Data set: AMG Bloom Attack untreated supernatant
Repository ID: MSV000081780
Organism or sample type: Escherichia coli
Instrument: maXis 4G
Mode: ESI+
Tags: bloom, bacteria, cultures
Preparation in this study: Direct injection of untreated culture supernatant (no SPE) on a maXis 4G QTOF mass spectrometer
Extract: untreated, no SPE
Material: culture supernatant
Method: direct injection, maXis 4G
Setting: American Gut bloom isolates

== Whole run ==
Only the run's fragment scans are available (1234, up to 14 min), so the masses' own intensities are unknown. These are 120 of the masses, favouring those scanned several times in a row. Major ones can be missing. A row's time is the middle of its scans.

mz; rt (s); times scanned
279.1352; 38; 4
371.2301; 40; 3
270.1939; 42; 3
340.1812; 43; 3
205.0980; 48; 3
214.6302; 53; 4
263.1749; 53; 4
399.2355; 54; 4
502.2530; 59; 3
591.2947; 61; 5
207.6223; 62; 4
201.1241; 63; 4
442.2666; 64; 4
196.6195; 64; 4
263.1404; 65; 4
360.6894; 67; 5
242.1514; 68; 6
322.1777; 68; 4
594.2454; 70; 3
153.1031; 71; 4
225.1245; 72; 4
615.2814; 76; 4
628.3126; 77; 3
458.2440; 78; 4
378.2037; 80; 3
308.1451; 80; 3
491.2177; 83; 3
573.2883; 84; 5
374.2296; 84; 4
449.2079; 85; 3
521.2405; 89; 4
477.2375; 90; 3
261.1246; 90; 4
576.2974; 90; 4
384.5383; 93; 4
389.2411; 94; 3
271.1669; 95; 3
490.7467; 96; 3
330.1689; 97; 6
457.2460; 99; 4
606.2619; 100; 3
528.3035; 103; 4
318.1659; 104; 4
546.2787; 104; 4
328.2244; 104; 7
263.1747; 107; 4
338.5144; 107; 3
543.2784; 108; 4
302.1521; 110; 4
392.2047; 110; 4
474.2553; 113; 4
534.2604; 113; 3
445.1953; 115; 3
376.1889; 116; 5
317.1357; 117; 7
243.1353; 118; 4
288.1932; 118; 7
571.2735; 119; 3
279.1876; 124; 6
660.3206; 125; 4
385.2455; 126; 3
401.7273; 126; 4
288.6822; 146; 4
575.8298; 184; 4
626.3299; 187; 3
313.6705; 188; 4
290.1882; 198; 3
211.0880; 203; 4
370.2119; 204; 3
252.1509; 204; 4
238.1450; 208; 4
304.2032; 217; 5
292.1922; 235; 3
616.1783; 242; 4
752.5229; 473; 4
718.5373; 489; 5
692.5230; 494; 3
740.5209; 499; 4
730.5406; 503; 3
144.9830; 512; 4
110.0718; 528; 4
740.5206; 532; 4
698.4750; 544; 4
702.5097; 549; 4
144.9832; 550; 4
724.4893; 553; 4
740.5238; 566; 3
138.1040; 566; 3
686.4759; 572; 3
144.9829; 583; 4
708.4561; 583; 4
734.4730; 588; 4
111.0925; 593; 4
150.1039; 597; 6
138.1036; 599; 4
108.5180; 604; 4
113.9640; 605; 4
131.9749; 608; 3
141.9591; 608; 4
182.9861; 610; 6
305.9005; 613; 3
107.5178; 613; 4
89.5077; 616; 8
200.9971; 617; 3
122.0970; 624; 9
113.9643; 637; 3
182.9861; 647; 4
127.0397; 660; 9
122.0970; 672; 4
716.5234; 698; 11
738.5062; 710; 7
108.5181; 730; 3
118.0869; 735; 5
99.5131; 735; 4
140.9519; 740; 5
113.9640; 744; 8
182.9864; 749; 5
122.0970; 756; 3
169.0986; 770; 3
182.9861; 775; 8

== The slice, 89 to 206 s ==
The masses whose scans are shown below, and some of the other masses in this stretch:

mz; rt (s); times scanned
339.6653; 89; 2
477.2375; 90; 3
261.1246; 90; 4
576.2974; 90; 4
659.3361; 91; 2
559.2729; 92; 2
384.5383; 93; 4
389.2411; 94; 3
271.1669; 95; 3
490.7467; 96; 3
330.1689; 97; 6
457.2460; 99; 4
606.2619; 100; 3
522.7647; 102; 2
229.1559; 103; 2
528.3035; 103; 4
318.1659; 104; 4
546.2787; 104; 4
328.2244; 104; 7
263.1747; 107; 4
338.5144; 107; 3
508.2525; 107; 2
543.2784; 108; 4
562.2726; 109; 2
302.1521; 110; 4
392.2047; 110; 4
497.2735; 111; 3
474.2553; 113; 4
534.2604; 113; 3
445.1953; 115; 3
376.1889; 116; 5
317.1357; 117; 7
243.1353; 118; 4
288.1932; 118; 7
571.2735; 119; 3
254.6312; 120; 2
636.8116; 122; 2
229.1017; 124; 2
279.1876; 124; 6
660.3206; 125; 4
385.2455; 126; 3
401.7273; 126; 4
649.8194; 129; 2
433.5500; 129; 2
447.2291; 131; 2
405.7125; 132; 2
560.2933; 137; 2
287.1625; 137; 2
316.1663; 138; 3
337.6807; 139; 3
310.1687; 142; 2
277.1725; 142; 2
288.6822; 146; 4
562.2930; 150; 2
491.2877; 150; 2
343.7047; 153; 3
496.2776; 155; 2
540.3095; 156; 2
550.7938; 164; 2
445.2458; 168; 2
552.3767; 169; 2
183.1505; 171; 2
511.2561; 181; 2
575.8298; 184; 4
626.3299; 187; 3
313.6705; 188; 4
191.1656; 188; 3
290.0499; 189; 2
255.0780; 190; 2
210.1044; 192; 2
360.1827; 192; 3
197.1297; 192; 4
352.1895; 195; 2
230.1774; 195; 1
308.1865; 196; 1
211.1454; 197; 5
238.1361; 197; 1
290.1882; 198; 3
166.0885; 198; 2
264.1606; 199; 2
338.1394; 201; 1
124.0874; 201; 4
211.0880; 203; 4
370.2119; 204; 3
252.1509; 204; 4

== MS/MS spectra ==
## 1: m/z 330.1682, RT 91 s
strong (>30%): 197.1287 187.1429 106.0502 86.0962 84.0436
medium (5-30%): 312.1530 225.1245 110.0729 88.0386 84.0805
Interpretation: Tentative composition C14H24N3O6+.
Assigned peaks:
84.0436 C4H6NO+
84.0805 C5H10N+
86.0962 C5H12N+
88.0386 C3H6NO2+
106.0502 C3H8NO3+
197.1287 C10H17N2O2+ (loss of C4H7NO4)
225.1245 C11H17N2O3+ (loss of C3H7NO3)

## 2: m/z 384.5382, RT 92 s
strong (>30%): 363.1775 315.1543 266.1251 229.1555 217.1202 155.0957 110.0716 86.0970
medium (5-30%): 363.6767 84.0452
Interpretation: Low-mass fragments fit 86.0970 C5H12N+, 84.0452 C4H6NO+. Possible markers: 86.0970 (leucine or isoleucine immonium), 84.0452 (glutamate or glutamine fragment).

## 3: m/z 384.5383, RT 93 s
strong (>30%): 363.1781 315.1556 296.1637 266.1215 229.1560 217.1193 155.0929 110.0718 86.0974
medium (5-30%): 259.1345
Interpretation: Low-mass fragments fit 86.0974 C5H12N+. Possible markers: 86.0974 (leucine or isoleucine immonium).

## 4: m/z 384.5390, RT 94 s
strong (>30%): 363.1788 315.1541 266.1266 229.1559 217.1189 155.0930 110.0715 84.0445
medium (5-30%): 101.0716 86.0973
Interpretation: Low-mass fragments fit 101.0716 C4H9N2O+, 86.0973 C5H12N+, 84.0445 C4H6NO+. Possible markers: 86.0973 (leucine or isoleucine immonium), 84.0445 (glutamate or glutamine fragment).

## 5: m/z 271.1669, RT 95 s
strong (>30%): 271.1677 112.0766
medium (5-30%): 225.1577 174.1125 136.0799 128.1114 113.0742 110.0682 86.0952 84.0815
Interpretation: Tentative composition C13H23N2O4+.
Assigned peaks:
84.0815 C5H10N+ (loss of C8H13NO4)
112.0766 C6H10NO+ (loss of C7H13NO3)
174.1125 C8H16NO3+ (loss of C5H7NO)
271.1677 C13H23N2O4+ (precursor)

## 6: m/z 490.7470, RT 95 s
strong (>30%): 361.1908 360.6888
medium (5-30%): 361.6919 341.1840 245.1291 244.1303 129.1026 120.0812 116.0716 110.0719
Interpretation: Low-mass fragments fit 120.0812 C8H10N+, 116.0716 C5H10NO2+.

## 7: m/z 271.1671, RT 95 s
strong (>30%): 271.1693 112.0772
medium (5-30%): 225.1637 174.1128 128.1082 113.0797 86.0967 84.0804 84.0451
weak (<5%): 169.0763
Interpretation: Low-mass fragments fit 128.1082 C7H14NO+, 86.0967 C5H12N+, 84.0804 C5H10N+, 84.0451 C4H6NO+. Possible markers: 84.0804 (lysine or pipecolate immonium).

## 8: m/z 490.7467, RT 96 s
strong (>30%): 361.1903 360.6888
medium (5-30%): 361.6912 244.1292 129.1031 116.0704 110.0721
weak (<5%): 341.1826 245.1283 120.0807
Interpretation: Low-mass fragments fit 129.1031 C6H13N2O+, 116.0704 C5H10NO2+.

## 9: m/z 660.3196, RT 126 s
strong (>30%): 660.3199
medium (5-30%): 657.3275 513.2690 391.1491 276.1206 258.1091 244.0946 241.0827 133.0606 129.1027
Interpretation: C27H46N7O12+; most likely C27H45N7O12 as [M+H]+. No structure assigned. Class: Polypeptides.
Assigned peaks:
129.1027 C6H13N2O+
133.0606 C4H9N2O3+
660.3199 C27H46N7O12+ (precursor)

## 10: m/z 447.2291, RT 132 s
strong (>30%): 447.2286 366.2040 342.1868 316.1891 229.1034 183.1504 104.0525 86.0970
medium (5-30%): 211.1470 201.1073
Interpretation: C19H35N4O6S+; most likely C19H34N4O6S as [M+H]+. No structure assigned.
Possible structures for C19H34N4O6S [M+H]+ (probability):
CSCCC(N)C(=O)N1CCCC1C(=O)NC(CC(C)C)C(=O)NC(CO)C(=O)O (in silico): 8%
CCC(C)C(NC(=O)C1CCCN1C(=O)C(N)CCSC)C(=O)NC(CO)C(=O)O (in silico): 7%
other: 85%
Assigned peaks:
86.0970 C5H12N+
104.0525 C4H10NS+
183.1504 C10H19N2O+
201.1073 C9H17N2OS+
366.2040 C18H28N3O5+
447.2286 C19H35N4O6S+ (precursor)

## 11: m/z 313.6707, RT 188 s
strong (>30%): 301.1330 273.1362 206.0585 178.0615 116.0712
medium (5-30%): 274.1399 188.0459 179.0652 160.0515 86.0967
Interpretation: Low-mass fragments fit 86.0967 C5H12N+. Possible markers: 86.0967 (leucine or isoleucine immonium).

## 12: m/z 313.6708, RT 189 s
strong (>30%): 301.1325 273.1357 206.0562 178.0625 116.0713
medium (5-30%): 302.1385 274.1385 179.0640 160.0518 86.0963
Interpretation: Low-mass fragments fit 86.0963 C5H12N+. Possible markers: 86.0963 (leucine or isoleucine immonium).

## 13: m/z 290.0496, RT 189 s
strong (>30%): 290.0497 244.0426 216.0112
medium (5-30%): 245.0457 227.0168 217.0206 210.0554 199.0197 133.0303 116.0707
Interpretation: C14H12NO4S+; most likely C14H11NO4S as [M+H]+. No structure assigned.
Assigned peaks:
210.0554 C13H8NO2+ (loss of CH4O2S)
216.0112 C11H6NO2S+ (loss of C3H6O2)
227.0168 C13H7O2S+ (loss of CH5NO2)
244.0426 C13H10NO2S+ (loss of CH2O2)
290.0497 C14H12NO4S+ (precursor)

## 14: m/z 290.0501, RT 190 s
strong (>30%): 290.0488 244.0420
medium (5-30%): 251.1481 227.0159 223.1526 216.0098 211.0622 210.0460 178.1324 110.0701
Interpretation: Ion formula C14H12NO4S+; adduct and structure open. A better scan would help confirm this.

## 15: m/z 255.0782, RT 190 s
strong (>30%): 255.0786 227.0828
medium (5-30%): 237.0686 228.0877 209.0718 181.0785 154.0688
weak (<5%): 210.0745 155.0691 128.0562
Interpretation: C14H11N2O3+; most likely C14H10N2O3 as [M+H]+. No structure assigned. A better scan would help confirm this.
Assigned peaks:
209.0718 C13H9N2O+ (loss of CH2O2)
227.0828 C13H11N2O2+ (loss of CO)
255.0786 C14H11N2O3+ (precursor)

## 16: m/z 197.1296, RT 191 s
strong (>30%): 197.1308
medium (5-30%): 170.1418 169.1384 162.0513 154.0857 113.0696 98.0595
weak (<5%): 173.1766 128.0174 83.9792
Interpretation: Unassigned.

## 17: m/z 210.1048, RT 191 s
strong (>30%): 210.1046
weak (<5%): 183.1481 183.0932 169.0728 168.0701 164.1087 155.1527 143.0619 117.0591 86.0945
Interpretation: Precursor loses HCN to 183.0932.

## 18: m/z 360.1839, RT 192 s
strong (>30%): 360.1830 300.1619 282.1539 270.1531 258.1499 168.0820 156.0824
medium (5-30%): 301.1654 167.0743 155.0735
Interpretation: Tentative composition C20H26NO5+. A better scan would help confirm this.

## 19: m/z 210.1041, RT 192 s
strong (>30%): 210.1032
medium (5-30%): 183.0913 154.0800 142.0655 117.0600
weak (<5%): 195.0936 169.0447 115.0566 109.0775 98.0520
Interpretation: Tentative composition C13H12N3+. A better scan would help confirm this.

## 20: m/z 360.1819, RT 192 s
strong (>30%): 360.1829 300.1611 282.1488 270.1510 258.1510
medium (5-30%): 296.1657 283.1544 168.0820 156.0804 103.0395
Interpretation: C20H26NO5+; most likely C20H25NO5 as [M+H]+. No structure assigned.
Assigned peaks:
103.0395 C4H7O3+
156.0804 C11H10N+
168.0820 C12H10N+ (loss of C8H16O5)
258.1510 C16H20NO2+ (loss of C4H6O3)
270.1510 C17H20NO2+ (loss of C3H6O3)
282.1488 C18H20NO2+ (loss of C2H6O3)
296.1657 C19H22NO2+ (loss of CH2O2 + H2O)
300.1611 C18H22NO3+ (loss of C2H4O2)

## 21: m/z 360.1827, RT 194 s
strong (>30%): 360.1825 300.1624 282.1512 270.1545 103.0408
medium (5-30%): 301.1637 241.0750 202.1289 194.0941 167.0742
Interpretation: Ion formula C20H26NO5+; adduct and structure open. A better scan would help confirm this.

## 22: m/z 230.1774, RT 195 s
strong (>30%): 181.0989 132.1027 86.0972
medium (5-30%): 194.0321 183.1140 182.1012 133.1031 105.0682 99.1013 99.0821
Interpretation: C12H24NO3+; most likely C12H23NO3 as [M+H]+. No structure assigned. Class: Carboxylic acids and derivatives. A better scan would help confirm this.
Assigned peaks:
86.0972 C5H12N+ (loss of C7H12O3)
132.1027 C6H14NO2+ (loss of C6H10O)

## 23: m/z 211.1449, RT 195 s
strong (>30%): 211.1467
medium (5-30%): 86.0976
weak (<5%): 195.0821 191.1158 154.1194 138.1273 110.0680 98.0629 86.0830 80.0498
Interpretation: Low-mass fragments fit 138.1273 C9H16N+, 86.0976 C5H12N+, 80.0498 C5H6N+. Possible markers: 86.0976 (leucine or isoleucine immonium).

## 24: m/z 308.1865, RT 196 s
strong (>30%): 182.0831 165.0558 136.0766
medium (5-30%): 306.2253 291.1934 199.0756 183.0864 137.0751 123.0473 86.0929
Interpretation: Ion formula C17H26NO4+; adduct and structure open. A better scan would help confirm this. Much of the strong signal is not assigned to this ion.

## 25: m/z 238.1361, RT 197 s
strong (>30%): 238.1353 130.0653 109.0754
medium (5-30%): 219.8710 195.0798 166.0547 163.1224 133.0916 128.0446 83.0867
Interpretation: C15H16N3+; most likely C15H15N3 as [M+H]+. No structure assigned. Class: Indoles and derivatives. A better scan would help confirm this.
Possible structures for C15H15N3 [M+H]+ (probability):
6-[2-(1H-indol-6-yl)ethyl]pyridin-2-amine, Nc1cccc(CCc2ccc3cc[nH]c3c2)n1: 33%
other: 67%
Assigned peaks:
83.0867 C6H11+ (loss of C9H5N3)
109.0754 C6H9N2+ (loss of C9H7N)
130.0653 C9H8N+ (loss of C6H8N2)
195.0798 C12H9N3+•
238.1353 C15H16N3+ (precursor)

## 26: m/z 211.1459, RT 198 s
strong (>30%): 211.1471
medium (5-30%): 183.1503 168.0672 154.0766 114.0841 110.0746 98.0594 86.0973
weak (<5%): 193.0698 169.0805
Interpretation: Precursor loses CO to 183.1503. Low-mass fragments fit 86.0973 C5H12N+. Possible markers: 86.0973 (leucine or isoleucine immonium).

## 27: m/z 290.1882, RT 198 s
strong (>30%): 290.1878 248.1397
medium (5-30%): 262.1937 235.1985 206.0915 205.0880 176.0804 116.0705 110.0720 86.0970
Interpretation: C16H24N3O2+; most likely C16H23N3O2 as [M+H]+. No structure assigned. A better scan would help confirm this.
Assigned peaks:
86.0970 C5H12N+
110.0720 C5H8N3+ (loss of C11H16O2)
116.0705 C5H10NO2+ (loss of C11H14N2)
248.1397 C13H18N3O2+ (loss of C3H6)
262.1937 C15H24N3O+ (loss of CO)
290.1878 C16H24N3O2+ (precursor)

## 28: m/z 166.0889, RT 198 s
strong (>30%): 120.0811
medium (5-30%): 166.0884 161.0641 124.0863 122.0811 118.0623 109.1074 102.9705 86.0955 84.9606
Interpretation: Not annotated.

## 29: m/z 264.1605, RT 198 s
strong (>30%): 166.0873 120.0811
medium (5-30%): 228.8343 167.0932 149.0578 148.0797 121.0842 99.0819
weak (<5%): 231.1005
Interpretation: [M+H]+ of C15H21NO3; a weak lead is Phe-C6:0, CCCCCC(=O)NC(Cc1ccccc1)C(=O)O or something close to it. Class: Carboxylic acids and derivatives. A better scan would help confirm this.
Possible structures for C15H21NO3 [M+H]+ (probability):
Phe-C6:0, CCCCCC(=O)NC(Cc1ccccc1)C(=O)O: 38%
2-(4-methylpentanoylamino)-3-phenylpropanoic acid, CC(C)CCC(=O)NC(Cc1ccccc1)C(=O)O: 19%
other: 43%
Assigned peaks:
120.0811 C8H10N+ (loss of C7H12O3)
166.0873 C9H12NO2+ (loss of C6H10O)

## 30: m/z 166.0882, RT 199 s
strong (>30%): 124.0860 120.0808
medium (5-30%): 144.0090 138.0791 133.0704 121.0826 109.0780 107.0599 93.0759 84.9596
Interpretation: Low-mass fragments fit 120.0808 C8H10N+. Possible markers: 120.0808 (phenylalanine immonium).

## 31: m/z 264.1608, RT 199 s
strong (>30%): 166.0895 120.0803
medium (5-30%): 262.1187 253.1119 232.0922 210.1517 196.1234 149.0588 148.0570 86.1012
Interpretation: Ion formula C15H22NO3+; adduct and structure open.

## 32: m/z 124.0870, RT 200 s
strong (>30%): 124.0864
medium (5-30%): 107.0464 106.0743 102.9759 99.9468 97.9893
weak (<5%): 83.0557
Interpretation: Tentative composition C6H10N3+.

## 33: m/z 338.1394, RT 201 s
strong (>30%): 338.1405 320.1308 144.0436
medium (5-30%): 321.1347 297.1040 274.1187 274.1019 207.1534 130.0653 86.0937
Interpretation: Tentative composition C20H20NO4+. A better scan would help confirm this. Much of the strong signal is not assigned to this ion.

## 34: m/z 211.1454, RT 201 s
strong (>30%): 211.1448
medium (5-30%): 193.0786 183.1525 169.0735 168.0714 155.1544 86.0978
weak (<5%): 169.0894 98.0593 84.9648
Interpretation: Tentative composition C11H19N2O2+.

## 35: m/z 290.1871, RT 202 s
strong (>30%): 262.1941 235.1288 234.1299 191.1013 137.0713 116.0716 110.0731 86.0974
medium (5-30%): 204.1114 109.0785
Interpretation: Low-mass fragments fit 116.0716 C5H10NO2+, 86.0974 C5H12N+. Possible markers: 86.0974 (leucine or isoleucine immonium).

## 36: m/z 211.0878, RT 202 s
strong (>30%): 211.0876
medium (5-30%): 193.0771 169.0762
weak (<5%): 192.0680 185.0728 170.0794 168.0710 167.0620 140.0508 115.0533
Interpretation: C13H11N2O+; most likely C13H10N2O as [M+H]+. No structure assigned. A better scan would help confirm this.
Possible structures for C13H10N2O [M+H]+ (probability):
1-acetyl beta carboline, CC(=O)c1nccc2c1[nH]c1ccccc12: 38%
other: 62%
Assigned peaks:
140.0508 C10H6N+ (loss of C3H5NO)
169.0762 C11H9N2+ (loss of C2H2O)
192.0680 C13H8N2+•
193.0771 C13H9N2+ (loss of H2O)
211.0876 C13H11N2O+ (precursor)

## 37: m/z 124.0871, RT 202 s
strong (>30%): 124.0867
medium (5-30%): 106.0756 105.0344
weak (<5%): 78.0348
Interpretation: C6H10N3+; most likely C6H9N3 as [M+H]+. No structure assigned.

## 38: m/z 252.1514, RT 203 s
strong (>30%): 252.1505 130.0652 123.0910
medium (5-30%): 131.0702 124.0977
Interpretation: C16H18N3+; most likely C16H17N3 as [M+H]+. No structure assigned. A better scan would help confirm this.
Assigned peaks:
123.0910 C7H11N2+ (loss of C9H7N)
130.0652 C9H8N+ (loss of C7H10N2)
252.1505 C16H18N3+ (precursor)

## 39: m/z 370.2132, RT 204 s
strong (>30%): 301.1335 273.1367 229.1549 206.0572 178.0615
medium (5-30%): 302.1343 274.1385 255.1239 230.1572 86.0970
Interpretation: Tentative formulas, best first: C21H28N3O3+ 0.43. Low-mass fragments fit 86.0970 C5H12N+. Possible markers: 86.0970 (leucine or isoleucine immonium).

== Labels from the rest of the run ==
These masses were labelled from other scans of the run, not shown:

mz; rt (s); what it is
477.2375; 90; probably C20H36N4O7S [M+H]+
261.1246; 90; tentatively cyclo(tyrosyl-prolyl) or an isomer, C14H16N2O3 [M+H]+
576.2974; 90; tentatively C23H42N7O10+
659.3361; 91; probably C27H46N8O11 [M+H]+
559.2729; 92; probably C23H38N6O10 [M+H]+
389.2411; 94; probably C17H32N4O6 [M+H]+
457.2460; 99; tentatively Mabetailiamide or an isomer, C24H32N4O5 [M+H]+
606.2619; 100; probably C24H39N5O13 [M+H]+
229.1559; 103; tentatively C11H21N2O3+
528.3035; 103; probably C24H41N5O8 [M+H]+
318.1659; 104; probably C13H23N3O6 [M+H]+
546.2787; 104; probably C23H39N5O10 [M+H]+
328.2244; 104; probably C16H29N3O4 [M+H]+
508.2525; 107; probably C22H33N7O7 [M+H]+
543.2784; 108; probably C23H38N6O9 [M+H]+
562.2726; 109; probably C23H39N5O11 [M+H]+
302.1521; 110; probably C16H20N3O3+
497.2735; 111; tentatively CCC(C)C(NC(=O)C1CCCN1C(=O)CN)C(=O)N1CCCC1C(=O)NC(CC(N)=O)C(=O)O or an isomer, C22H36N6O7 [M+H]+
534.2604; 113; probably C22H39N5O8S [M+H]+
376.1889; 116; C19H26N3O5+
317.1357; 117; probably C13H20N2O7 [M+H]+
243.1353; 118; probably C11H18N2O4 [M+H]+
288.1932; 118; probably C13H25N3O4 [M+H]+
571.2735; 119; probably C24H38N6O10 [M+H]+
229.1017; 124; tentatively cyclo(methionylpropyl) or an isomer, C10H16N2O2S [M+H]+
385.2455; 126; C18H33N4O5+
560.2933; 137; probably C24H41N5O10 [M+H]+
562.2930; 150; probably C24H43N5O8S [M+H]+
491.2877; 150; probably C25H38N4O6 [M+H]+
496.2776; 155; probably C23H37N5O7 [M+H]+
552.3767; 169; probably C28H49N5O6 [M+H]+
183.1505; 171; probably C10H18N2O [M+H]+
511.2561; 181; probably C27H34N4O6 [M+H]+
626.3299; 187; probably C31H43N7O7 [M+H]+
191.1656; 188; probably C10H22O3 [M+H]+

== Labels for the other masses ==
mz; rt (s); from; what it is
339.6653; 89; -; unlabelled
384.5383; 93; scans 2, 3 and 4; unlabelled
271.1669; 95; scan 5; tentatively C13H23N2O4+
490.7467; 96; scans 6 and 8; unlabelled
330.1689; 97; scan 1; tentatively C14H24N3O6+
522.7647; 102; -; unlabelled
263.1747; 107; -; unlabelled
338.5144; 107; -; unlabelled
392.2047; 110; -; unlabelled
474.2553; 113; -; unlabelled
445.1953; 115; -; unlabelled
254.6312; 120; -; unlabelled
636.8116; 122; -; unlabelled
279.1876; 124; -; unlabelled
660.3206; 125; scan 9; probably C27H45N7O12 [M+H]+
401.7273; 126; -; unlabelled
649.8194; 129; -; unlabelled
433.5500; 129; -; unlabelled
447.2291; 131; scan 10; probably C19H34N4O6S [M+H]+
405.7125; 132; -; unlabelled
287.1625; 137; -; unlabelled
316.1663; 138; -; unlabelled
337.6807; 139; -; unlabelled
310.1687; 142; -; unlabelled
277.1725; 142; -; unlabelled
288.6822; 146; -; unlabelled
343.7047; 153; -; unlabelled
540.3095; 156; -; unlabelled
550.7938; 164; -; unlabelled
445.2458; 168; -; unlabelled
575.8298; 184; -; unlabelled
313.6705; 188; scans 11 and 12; unlabelled
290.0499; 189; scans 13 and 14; probably C14H11NO4S [M+H]+
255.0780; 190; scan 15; probably C14H10N2O3 [M+H]+
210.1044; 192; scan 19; tentatively C13H12N3+
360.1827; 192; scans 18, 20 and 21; probably C20H25NO5 [M+H]+
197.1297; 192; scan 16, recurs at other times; unlabelled (perhaps background, or a peak's tail)
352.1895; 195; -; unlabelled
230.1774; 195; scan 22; probably C12H23NO3 [M+H]+
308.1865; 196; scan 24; probably C17H26NO4+ (the spectrum may be mixed)
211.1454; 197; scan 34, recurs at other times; tentatively C11H19N2O2+ (perhaps background, or a peak's tail)
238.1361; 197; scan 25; probably C15H15N3 [M+H]+
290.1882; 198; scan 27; probably C16H23N3O2 [M+H]+
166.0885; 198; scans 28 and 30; unlabelled
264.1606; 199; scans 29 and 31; tentatively Phe-C6:0 or an isomer, C15H21NO3 [M+H]+
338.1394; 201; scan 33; tentatively C20H20NO4+ (the spectrum may be mixed)
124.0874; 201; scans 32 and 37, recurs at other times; probably C6H9N3 [M+H]+ (perhaps background, or a peak's tail)
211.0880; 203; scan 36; probably C13H10N2O [M+H]+
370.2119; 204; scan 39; unlabelled
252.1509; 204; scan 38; probably C16H17N3 [M+H]+